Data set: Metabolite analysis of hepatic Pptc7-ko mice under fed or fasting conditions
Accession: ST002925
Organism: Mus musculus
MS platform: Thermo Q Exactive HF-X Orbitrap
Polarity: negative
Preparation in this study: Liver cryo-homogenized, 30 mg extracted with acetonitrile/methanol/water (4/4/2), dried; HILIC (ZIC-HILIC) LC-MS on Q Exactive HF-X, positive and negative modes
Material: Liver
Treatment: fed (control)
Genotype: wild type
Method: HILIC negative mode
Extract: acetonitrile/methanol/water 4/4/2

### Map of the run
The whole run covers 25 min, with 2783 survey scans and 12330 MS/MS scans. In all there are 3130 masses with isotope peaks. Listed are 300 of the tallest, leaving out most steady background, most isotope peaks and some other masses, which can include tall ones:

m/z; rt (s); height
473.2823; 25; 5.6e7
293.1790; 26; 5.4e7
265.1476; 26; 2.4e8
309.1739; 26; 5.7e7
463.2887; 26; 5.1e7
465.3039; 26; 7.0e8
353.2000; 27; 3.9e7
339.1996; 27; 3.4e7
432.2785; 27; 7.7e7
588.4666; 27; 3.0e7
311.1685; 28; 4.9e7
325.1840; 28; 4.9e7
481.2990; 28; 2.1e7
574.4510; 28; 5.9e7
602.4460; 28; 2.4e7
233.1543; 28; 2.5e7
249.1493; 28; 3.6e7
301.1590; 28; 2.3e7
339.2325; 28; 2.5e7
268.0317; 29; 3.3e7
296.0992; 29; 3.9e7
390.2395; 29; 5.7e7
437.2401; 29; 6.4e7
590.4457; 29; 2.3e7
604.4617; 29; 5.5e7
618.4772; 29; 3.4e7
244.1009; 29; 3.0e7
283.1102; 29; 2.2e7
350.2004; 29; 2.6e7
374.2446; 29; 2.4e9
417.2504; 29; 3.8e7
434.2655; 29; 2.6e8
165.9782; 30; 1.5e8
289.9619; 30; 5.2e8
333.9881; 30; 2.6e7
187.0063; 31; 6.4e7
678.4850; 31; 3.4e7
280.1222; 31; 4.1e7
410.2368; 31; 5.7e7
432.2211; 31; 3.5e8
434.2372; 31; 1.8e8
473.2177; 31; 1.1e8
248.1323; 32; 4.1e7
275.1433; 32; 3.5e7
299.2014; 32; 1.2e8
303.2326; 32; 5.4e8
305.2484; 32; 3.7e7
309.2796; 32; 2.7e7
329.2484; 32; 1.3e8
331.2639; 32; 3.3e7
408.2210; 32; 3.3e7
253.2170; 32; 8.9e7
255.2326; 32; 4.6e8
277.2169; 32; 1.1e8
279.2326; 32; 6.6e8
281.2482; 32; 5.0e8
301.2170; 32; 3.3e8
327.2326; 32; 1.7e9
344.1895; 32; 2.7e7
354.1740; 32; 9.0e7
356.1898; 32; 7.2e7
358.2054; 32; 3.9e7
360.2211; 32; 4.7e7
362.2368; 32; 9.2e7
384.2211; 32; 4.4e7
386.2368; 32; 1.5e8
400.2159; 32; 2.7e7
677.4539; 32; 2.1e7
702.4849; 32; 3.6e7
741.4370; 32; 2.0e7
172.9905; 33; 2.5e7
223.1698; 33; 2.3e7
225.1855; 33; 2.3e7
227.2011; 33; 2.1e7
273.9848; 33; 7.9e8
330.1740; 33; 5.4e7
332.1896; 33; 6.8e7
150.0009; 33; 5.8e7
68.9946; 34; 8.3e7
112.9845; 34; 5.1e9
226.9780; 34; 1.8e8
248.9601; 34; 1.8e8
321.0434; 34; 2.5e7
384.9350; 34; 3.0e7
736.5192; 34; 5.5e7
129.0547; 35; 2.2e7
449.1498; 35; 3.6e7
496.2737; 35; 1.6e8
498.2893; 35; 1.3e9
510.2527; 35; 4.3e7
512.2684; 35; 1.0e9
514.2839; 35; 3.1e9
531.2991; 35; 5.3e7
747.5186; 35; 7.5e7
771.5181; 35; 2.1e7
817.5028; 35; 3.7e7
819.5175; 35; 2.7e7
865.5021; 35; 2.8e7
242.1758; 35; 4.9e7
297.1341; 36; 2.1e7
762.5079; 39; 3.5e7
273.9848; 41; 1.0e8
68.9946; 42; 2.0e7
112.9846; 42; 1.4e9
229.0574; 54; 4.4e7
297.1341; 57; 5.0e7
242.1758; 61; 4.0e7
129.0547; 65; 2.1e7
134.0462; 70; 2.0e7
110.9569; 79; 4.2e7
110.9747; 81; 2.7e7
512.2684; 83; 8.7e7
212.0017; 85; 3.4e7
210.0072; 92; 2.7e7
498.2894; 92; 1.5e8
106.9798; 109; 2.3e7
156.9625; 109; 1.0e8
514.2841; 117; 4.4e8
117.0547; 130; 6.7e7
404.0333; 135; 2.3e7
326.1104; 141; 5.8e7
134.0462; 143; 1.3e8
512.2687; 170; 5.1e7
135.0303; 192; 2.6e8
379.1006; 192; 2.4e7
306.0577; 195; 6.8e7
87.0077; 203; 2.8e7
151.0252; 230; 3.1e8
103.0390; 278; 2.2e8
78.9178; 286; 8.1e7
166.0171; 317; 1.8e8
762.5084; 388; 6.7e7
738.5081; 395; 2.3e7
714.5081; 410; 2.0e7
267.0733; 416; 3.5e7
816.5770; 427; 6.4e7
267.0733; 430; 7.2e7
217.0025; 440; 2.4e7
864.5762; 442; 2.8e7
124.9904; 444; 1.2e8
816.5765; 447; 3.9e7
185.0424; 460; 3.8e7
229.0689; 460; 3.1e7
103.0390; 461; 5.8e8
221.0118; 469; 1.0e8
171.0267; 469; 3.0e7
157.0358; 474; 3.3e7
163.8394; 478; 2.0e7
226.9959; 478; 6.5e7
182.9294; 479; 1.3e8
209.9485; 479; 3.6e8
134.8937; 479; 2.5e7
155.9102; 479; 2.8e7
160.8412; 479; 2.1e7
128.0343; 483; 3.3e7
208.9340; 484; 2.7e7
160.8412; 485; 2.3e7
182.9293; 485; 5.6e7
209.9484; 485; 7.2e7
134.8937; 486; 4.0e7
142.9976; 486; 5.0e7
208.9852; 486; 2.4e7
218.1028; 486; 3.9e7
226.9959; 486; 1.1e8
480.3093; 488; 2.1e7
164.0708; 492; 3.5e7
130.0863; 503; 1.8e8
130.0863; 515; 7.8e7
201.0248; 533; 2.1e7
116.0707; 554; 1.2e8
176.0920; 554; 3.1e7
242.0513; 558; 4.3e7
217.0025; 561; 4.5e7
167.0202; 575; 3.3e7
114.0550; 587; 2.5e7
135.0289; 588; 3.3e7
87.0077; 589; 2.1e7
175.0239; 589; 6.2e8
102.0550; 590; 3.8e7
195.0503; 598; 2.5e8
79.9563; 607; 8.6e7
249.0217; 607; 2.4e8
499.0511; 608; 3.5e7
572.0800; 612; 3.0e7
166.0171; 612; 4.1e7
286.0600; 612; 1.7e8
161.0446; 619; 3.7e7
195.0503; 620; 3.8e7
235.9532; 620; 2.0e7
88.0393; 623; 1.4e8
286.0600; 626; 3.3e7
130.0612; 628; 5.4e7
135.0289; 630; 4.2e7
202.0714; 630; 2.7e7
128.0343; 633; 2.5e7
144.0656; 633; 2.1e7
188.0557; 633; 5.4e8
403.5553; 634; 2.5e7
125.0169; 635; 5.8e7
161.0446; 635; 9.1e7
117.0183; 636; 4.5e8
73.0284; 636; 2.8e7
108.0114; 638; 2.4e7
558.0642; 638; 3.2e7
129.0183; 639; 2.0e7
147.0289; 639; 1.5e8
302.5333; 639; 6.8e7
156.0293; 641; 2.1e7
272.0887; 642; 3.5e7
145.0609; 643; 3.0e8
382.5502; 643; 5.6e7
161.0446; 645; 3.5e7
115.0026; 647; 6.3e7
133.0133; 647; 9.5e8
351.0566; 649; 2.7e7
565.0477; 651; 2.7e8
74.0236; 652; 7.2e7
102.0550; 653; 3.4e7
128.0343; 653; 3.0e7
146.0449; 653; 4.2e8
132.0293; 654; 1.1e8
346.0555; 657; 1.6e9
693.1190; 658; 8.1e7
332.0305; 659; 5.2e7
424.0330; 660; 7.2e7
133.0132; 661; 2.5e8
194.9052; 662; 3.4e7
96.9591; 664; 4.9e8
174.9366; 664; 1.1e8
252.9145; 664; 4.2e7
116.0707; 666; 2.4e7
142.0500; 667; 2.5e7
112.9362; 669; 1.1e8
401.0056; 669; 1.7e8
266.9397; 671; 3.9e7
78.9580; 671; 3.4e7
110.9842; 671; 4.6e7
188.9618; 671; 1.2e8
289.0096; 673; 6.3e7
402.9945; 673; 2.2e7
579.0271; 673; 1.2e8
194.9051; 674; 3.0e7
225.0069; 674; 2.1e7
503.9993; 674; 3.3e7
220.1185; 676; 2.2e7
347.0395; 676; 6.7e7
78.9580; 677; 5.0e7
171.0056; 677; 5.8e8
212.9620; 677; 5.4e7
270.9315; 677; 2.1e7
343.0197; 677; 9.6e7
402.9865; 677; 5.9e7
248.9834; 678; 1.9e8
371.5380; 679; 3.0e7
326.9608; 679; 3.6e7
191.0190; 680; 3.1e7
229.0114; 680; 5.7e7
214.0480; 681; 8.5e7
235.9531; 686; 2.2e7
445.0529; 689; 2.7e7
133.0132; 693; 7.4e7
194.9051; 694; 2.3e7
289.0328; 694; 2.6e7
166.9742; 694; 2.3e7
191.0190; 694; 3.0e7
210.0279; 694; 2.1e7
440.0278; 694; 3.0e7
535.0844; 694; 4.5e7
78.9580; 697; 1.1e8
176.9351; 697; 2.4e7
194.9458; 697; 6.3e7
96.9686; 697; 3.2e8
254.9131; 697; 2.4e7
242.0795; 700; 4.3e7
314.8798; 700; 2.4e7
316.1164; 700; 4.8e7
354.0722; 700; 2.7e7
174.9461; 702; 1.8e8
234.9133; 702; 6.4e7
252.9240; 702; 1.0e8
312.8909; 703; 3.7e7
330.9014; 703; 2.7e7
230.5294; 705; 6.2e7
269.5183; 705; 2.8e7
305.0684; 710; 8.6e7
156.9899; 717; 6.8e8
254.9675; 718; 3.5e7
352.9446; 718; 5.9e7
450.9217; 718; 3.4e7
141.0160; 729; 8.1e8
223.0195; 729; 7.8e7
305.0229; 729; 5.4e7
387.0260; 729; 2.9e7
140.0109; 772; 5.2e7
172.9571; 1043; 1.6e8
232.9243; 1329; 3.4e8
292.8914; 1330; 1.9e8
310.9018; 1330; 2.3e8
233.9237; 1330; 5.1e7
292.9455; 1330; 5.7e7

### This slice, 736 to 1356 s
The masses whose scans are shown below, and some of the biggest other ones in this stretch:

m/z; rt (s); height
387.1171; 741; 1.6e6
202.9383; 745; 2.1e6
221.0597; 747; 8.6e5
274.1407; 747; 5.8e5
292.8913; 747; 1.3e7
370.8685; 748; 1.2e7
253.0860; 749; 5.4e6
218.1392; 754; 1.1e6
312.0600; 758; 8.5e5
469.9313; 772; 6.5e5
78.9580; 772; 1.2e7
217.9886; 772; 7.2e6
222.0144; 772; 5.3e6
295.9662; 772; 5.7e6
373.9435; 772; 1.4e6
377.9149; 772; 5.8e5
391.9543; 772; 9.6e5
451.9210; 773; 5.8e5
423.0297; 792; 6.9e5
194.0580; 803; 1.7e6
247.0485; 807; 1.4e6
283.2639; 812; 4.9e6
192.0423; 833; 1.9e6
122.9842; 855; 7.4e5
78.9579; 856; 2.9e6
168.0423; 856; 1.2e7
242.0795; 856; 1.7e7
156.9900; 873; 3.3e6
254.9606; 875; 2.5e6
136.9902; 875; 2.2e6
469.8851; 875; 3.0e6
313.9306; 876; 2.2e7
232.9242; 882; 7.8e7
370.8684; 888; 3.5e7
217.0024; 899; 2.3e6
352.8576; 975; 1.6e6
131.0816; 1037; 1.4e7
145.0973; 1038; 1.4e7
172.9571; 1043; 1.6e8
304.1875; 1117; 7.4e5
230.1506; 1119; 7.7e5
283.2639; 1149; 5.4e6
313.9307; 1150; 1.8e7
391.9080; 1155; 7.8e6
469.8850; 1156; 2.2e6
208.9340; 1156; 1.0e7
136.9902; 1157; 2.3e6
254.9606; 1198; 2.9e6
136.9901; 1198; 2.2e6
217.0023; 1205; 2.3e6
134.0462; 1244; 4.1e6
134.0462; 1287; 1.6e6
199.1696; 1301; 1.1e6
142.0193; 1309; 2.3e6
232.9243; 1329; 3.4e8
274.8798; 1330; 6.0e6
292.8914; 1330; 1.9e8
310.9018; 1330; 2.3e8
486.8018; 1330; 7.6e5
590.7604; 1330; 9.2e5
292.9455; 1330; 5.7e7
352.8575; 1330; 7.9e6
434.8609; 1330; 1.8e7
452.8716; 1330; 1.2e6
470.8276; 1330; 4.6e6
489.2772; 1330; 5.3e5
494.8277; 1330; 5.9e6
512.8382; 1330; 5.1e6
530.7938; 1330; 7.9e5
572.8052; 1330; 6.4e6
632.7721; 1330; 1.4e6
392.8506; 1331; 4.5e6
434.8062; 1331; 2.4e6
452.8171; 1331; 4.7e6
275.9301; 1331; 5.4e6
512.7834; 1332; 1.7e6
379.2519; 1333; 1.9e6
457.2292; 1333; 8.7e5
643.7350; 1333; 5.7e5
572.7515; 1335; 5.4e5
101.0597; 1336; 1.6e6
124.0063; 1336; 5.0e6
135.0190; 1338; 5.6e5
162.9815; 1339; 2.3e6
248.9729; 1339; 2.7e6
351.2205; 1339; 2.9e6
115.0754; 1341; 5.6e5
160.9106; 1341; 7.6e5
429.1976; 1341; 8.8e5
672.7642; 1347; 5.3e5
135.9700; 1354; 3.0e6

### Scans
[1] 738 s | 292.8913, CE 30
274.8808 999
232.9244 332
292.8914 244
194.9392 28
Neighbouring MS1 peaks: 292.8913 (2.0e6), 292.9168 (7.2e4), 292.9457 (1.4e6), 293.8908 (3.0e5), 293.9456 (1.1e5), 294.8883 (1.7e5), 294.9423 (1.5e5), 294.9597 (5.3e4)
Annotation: Likely inorganic or metal-containing ion. This scan alone may not settle the call. Estimated probability 0.78.

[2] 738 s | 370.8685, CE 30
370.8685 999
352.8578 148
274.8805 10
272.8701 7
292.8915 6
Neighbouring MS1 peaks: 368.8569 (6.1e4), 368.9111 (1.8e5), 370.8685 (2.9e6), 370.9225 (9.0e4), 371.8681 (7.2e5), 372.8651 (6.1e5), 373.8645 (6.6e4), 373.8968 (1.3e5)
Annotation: Likely inorganic or metal-containing ion. This scan alone may not settle the call. Estimated probability 0.78.

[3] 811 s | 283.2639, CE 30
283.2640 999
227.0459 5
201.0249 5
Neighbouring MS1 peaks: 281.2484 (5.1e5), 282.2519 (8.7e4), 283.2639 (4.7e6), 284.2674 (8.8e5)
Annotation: Composition C18H35O2-; not identified further. This scan alone may not settle the call.

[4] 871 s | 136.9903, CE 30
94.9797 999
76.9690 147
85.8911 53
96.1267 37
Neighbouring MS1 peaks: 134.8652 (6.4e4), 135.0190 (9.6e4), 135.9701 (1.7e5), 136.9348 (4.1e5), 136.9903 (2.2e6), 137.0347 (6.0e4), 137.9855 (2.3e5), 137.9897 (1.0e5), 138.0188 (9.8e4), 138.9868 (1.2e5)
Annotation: Ion formula probably C3H5O4S-. Estimated probability 0.63.
Annotated peaks:
- m/z 76.9690 CHO2S-
- m/z 94.9797 CH3O3S-

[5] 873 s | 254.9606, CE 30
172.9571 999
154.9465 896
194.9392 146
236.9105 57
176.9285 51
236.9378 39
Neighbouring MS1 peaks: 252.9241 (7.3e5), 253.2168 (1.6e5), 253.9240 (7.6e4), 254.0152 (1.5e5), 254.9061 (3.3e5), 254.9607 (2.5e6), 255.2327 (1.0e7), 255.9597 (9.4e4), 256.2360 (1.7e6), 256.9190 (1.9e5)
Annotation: Likely inorganic or metal-containing ion. Estimated probability 0.80. The spectrum may be mixed.

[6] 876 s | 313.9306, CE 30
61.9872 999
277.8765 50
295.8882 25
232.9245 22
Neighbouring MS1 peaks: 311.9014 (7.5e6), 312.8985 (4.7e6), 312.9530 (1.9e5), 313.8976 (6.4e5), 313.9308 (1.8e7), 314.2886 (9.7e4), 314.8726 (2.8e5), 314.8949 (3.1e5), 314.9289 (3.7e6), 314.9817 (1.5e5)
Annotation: Likely inorganic or metal-containing ion. Estimated probability 0.80.

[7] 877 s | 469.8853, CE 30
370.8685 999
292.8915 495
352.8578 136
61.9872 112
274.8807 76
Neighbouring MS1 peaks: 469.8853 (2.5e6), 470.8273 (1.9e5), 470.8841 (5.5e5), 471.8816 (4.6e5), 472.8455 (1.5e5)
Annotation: Likely inorganic or metal-containing ion. Estimated probability 0.80.

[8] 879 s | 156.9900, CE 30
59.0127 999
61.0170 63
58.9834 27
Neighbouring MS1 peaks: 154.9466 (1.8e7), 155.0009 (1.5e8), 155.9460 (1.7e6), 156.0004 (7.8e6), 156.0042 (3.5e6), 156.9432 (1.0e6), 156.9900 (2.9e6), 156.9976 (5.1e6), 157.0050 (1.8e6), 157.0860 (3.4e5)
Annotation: Mass differences fit H3PO4 to 59.0127. The spectrum may be mixed.

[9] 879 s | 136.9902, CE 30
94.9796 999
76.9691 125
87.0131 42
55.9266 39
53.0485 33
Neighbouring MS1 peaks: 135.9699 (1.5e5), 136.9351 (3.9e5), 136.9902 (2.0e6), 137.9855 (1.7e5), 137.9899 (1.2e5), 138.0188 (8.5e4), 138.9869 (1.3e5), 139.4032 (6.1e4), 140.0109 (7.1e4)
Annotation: Likely inorganic or metal-containing ion. This scan alone may not settle the call. Estimated probability 0.72.

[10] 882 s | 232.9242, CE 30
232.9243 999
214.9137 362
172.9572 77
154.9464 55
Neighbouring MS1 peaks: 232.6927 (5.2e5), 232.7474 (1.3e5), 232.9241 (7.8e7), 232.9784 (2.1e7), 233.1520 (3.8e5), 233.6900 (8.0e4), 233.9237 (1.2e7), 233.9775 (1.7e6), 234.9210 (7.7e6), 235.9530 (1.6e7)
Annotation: Likely inorganic or metal-containing ion. Estimated probability 0.80.

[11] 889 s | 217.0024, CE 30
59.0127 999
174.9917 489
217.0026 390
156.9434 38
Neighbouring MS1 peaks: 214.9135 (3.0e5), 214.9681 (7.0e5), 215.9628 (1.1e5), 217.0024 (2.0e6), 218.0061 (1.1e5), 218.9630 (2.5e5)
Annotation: Mass differences fit C2H2O to 174.9917. Candidate ion formulas, none certain: C4H11O6P2-, score 0.15.

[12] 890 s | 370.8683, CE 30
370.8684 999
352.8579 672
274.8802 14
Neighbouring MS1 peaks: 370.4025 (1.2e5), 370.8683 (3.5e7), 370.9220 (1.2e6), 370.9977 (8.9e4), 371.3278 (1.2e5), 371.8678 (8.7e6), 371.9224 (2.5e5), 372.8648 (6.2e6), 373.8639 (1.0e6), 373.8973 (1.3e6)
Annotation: Likely inorganic or metal-containing ion. This scan alone may not settle the call. Estimated probability 0.78.

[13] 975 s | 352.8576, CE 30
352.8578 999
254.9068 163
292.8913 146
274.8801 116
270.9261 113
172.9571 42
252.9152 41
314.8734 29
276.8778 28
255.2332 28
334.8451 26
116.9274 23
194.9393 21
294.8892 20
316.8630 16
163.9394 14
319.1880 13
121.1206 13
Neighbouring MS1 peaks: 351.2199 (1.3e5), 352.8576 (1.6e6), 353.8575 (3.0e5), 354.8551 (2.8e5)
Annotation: Likely inorganic or metal-containing ion. Estimated probability 0.80.

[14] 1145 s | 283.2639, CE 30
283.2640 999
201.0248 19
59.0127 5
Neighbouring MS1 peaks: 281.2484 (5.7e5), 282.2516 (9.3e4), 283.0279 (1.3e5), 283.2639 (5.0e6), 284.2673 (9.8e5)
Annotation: Composition C18H35O2-; not identified further.

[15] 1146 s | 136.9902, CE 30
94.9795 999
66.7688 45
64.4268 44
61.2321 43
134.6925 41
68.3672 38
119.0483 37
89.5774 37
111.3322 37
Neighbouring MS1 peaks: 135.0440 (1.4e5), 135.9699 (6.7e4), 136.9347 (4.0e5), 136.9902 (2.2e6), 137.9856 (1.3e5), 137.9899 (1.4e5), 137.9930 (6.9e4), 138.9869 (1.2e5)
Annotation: Likely inorganic or metal-containing ion. This scan alone may not settle the call. Estimated probability 0.70.

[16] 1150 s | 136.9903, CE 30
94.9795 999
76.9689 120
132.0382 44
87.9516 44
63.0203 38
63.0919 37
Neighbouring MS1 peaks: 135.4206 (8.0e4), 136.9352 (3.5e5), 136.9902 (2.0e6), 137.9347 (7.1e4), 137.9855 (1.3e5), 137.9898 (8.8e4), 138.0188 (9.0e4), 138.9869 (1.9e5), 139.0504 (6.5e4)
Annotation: Likely inorganic or metal-containing ion. This scan alone may not settle the call. Estimated probability 0.72.

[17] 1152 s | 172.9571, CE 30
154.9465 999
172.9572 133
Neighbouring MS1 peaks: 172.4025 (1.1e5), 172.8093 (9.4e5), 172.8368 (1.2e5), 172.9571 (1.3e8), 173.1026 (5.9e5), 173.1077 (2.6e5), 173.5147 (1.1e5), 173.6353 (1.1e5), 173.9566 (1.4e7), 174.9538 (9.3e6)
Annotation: Mass differences fit H2O to 154.9465. Candidate ion formulas, none certain: C5H2ClN2OS-, score 0.25.

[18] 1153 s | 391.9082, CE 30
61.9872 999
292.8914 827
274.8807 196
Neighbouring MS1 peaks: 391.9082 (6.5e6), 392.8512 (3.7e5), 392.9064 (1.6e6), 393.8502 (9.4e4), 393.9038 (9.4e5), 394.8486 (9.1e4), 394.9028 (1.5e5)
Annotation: Likely inorganic or metal-containing ion. Estimated probability 0.80.

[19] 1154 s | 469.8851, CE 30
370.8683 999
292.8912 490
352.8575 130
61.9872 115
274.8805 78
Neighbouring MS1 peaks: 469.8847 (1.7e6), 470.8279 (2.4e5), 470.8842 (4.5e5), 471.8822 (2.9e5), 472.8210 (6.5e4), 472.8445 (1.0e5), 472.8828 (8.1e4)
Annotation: Likely inorganic or metal-containing ion. Estimated probability 0.80.

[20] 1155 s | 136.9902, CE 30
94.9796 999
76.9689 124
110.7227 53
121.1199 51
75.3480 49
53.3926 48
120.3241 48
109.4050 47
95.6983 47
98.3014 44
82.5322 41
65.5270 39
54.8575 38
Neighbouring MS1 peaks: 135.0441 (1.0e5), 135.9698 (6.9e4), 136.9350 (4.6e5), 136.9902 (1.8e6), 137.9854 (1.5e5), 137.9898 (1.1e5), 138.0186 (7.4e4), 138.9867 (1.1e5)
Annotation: Ion formula probably C3H5O4S-. Estimated probability 0.63.
Annotated peaks:
- m/z 76.9689 CHO2S-
- m/z 94.9796 CH3O3S-

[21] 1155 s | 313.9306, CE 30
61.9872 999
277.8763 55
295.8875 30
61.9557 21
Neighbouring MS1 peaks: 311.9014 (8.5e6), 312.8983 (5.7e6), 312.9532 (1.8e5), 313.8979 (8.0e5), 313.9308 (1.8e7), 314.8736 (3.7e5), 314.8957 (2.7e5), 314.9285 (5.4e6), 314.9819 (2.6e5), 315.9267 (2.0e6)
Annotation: Likely inorganic or metal-containing ion. Estimated probability 0.80.

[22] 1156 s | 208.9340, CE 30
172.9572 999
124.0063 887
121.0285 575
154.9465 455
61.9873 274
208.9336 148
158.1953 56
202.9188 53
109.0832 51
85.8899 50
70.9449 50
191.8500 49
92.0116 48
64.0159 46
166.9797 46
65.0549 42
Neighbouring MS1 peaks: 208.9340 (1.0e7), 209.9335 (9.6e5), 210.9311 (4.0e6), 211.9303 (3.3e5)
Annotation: Likely metal adduct ion. Estimated probability 0.69.

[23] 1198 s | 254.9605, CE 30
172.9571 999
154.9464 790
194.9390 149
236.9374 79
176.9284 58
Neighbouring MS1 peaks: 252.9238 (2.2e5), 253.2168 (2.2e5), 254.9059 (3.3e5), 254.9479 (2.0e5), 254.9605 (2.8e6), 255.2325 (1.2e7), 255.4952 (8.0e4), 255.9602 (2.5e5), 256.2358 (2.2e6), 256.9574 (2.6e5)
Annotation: Likely inorganic or metal-containing ion. Estimated probability 0.80. The spectrum may be mixed.

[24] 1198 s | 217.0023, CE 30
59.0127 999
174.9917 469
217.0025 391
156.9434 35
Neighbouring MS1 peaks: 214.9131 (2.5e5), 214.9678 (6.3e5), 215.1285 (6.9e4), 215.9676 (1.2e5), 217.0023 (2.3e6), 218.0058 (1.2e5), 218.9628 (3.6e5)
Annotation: Mass differences fit C2H2O to 174.9917. Candidate ion formulas, none certain: C4H11O6P2-, score 0.19.

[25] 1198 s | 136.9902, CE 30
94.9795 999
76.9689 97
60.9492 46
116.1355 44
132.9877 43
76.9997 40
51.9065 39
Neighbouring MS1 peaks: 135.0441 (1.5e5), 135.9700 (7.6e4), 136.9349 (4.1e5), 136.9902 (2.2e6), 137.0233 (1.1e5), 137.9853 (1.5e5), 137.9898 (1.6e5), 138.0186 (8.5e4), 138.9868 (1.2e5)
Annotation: Likely inorganic or metal-containing ion. This scan alone may not settle the call. Estimated probability 0.78.

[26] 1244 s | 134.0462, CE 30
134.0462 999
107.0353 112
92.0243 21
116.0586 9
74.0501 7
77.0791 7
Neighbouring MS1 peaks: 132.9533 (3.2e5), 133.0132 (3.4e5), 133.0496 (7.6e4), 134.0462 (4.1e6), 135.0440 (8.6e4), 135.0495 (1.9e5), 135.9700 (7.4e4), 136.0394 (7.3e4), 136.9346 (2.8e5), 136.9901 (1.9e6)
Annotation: Composition C5H4N5-; not identified further. Estimated probability 1.00.
Annotated peaks:
- m/z 92.0243 C4H2N3-
- m/z 107.0353 C4H3N4-
- m/z 134.0462 C5H4N5- precursor

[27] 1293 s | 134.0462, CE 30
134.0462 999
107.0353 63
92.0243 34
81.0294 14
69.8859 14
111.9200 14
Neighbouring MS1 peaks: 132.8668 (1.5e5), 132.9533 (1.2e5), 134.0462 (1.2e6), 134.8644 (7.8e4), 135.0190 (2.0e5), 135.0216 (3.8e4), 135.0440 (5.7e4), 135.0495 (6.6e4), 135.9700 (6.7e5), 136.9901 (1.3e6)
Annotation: Composition C5H4N5-; not identified further. Estimated probability 1.00.
Annotated peaks:
- m/z 92.0243 C4H2N3-
- m/z 107.0353 C4H3N4-
- m/z 134.0462 C5H4N5- precursor

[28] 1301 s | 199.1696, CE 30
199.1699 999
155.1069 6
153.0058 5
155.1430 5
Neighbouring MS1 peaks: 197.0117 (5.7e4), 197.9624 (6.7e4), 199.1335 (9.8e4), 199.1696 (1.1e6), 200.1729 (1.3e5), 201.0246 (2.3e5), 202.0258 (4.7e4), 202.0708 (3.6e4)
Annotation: Composition C12H23O2-; not identified further. Estimated probability 0.96.
Annotated peaks:
- m/z 155.1069 C9H15O2-
- m/z 155.1430 C10H19O-
- m/z 199.1699 C12H23O2- precursor

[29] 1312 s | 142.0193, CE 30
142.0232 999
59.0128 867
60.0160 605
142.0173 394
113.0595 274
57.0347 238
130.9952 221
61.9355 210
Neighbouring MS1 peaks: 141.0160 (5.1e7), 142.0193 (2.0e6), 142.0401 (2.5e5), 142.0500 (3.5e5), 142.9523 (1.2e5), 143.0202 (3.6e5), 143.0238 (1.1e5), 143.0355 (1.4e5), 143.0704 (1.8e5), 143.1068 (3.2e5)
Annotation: Not annotated.

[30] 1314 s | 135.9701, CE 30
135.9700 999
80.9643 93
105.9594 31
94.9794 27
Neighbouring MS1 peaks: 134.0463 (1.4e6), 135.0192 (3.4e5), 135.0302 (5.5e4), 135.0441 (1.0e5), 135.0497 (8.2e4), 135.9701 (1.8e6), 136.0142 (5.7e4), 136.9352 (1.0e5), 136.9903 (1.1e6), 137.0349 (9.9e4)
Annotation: C2H2NO4S-; most likely C2H3NO4S as [M-H]-. No structure assigned. Estimated probability 0.96.
Chance of each structure for C2H3NO4S [M-H]-:
- isocyanatomethanesulfonic acid, O=C=NCS(=O)(=O)O 19%
- O=C1COS(=O)(=O)N1 (in silico) 5%
- something else 76%
Annotated peaks:
- m/z 80.9643 HO3S-
- m/z 105.9594 CNO3S-
- m/z 135.9700 C2H2NO4S- precursor

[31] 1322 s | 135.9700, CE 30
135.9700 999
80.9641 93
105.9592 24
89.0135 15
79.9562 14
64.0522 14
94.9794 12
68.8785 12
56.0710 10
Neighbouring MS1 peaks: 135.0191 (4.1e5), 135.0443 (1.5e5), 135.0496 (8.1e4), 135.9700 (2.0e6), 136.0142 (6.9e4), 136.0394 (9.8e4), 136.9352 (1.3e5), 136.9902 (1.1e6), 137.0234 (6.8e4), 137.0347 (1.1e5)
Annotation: C2H2NO4S-; most likely C2H3NO4S as [M-H]-. No structure assigned. Estimated probability 0.97.
Chance of each structure for C2H3NO4S [M-H]-:
- isocyanatomethanesulfonic acid, O=C=NCS(=O)(=O)O 19%
- O=C1COS(=O)(=O)N1 (in silico) 5%
- something else 76%
Annotated peaks:
- m/z 80.9641 HO3S-
- m/z 105.9592 CNO3S-
- m/z 135.9700 C2H2NO4S- precursor

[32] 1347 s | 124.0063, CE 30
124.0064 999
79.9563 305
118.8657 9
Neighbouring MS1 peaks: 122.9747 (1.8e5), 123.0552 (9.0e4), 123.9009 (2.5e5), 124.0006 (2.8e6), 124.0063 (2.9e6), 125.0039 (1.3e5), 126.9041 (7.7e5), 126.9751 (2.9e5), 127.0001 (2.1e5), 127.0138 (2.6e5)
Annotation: C2H7NO3S, seen as [M-H]-; assigned to Taurine, NCCS(=O)(=O)O. Estimated probability 0.93. Likely class: Organic sulfonic acids and derivatives.
Chance of each structure for C2H7NO3S [M-H]-:
- Taurine, NCCS(=O)(=O)O 93%
- something else 7%

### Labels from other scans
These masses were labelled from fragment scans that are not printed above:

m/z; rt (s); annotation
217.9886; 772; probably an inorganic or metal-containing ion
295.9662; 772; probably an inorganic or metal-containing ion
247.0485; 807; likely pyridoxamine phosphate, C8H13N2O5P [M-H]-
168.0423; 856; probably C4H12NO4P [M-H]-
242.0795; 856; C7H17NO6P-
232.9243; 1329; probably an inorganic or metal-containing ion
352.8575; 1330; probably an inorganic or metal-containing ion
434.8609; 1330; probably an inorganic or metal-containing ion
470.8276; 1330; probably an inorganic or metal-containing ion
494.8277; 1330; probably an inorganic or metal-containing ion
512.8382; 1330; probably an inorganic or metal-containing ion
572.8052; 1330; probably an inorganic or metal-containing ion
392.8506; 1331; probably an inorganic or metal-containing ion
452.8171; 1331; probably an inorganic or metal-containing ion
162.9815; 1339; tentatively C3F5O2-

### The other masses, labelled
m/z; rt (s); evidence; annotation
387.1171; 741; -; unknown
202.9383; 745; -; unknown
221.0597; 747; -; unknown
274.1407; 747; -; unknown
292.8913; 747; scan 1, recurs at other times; probably an inorganic or metal-containing ion (perhaps background, or a peak's tail)
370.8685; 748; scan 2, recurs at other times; probably an inorganic or metal-containing ion (perhaps background, or a peak's tail)
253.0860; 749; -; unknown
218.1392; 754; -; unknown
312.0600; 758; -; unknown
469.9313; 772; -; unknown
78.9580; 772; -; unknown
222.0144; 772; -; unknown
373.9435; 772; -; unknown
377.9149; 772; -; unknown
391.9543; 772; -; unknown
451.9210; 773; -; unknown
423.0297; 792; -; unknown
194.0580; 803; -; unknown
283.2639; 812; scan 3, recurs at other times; probably C18H35O2- (perhaps background, or a peak's tail)
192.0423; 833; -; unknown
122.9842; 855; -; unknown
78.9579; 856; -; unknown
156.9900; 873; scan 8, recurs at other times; unknown (perhaps background, or a peak's tail)
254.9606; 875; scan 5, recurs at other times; probably an inorganic or metal-containing ion (perhaps background, or a peak's tail)
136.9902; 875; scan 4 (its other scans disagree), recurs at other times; tentatively C3H5O4S- (perhaps background, or a peak's tail)
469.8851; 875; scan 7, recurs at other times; probably an inorganic or metal-containing ion (perhaps background, or a peak's tail)
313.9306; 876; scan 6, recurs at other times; probably an inorganic or metal-containing ion (perhaps background, or a peak's tail)
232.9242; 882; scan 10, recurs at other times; probably an inorganic or metal-containing ion (perhaps background, or a peak's tail)
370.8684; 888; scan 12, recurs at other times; probably an inorganic or metal-containing ion (perhaps background, or a peak's tail)
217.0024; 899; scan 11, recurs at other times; unknown (perhaps background, or a peak's tail)
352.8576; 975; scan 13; probably an inorganic or metal-containing ion
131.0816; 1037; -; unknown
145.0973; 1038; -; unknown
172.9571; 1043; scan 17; unknown
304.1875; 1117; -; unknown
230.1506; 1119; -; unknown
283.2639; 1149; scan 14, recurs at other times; probably C18H35O2- (perhaps background, or a peak's tail)
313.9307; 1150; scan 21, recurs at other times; probably an inorganic or metal-containing ion (perhaps background, or a peak's tail)
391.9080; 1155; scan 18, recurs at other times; probably an inorganic or metal-containing ion (perhaps background, or a peak's tail)
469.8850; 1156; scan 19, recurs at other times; probably an inorganic or metal-containing ion (perhaps background, or a peak's tail)
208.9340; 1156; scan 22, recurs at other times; probably a metal adduct ion (perhaps background, or a peak's tail)
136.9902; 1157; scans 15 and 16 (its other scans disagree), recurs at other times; probably an inorganic or metal-containing ion (perhaps background, or a peak's tail)
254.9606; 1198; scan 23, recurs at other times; probably an inorganic or metal-containing ion (perhaps background, or a peak's tail)
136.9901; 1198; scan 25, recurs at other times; probably an inorganic or metal-containing ion (perhaps background, or a peak's tail)
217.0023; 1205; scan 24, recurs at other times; unknown (perhaps background, or a peak's tail)
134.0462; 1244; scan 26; C5H4N5-
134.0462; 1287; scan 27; C5H4N5-
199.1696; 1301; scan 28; C12H23O2-
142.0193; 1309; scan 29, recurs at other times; unknown (perhaps background, or a peak's tail)
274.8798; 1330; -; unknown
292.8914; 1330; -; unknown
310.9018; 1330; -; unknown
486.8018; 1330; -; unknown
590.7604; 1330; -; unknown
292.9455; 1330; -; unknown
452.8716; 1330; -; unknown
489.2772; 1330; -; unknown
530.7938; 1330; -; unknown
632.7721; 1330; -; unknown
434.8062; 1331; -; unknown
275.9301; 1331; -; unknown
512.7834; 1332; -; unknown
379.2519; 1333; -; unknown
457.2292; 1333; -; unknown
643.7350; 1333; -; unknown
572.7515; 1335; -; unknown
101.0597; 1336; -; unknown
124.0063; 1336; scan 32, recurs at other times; Taurine, C2H7NO3S [M-H]- (perhaps background, or a peak's tail)
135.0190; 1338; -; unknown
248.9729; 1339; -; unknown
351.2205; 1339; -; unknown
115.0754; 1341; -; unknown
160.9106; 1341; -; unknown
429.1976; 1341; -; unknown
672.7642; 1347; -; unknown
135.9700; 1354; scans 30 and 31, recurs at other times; probably C2H3NO4S [M-H]- (perhaps background, or a peak's tail)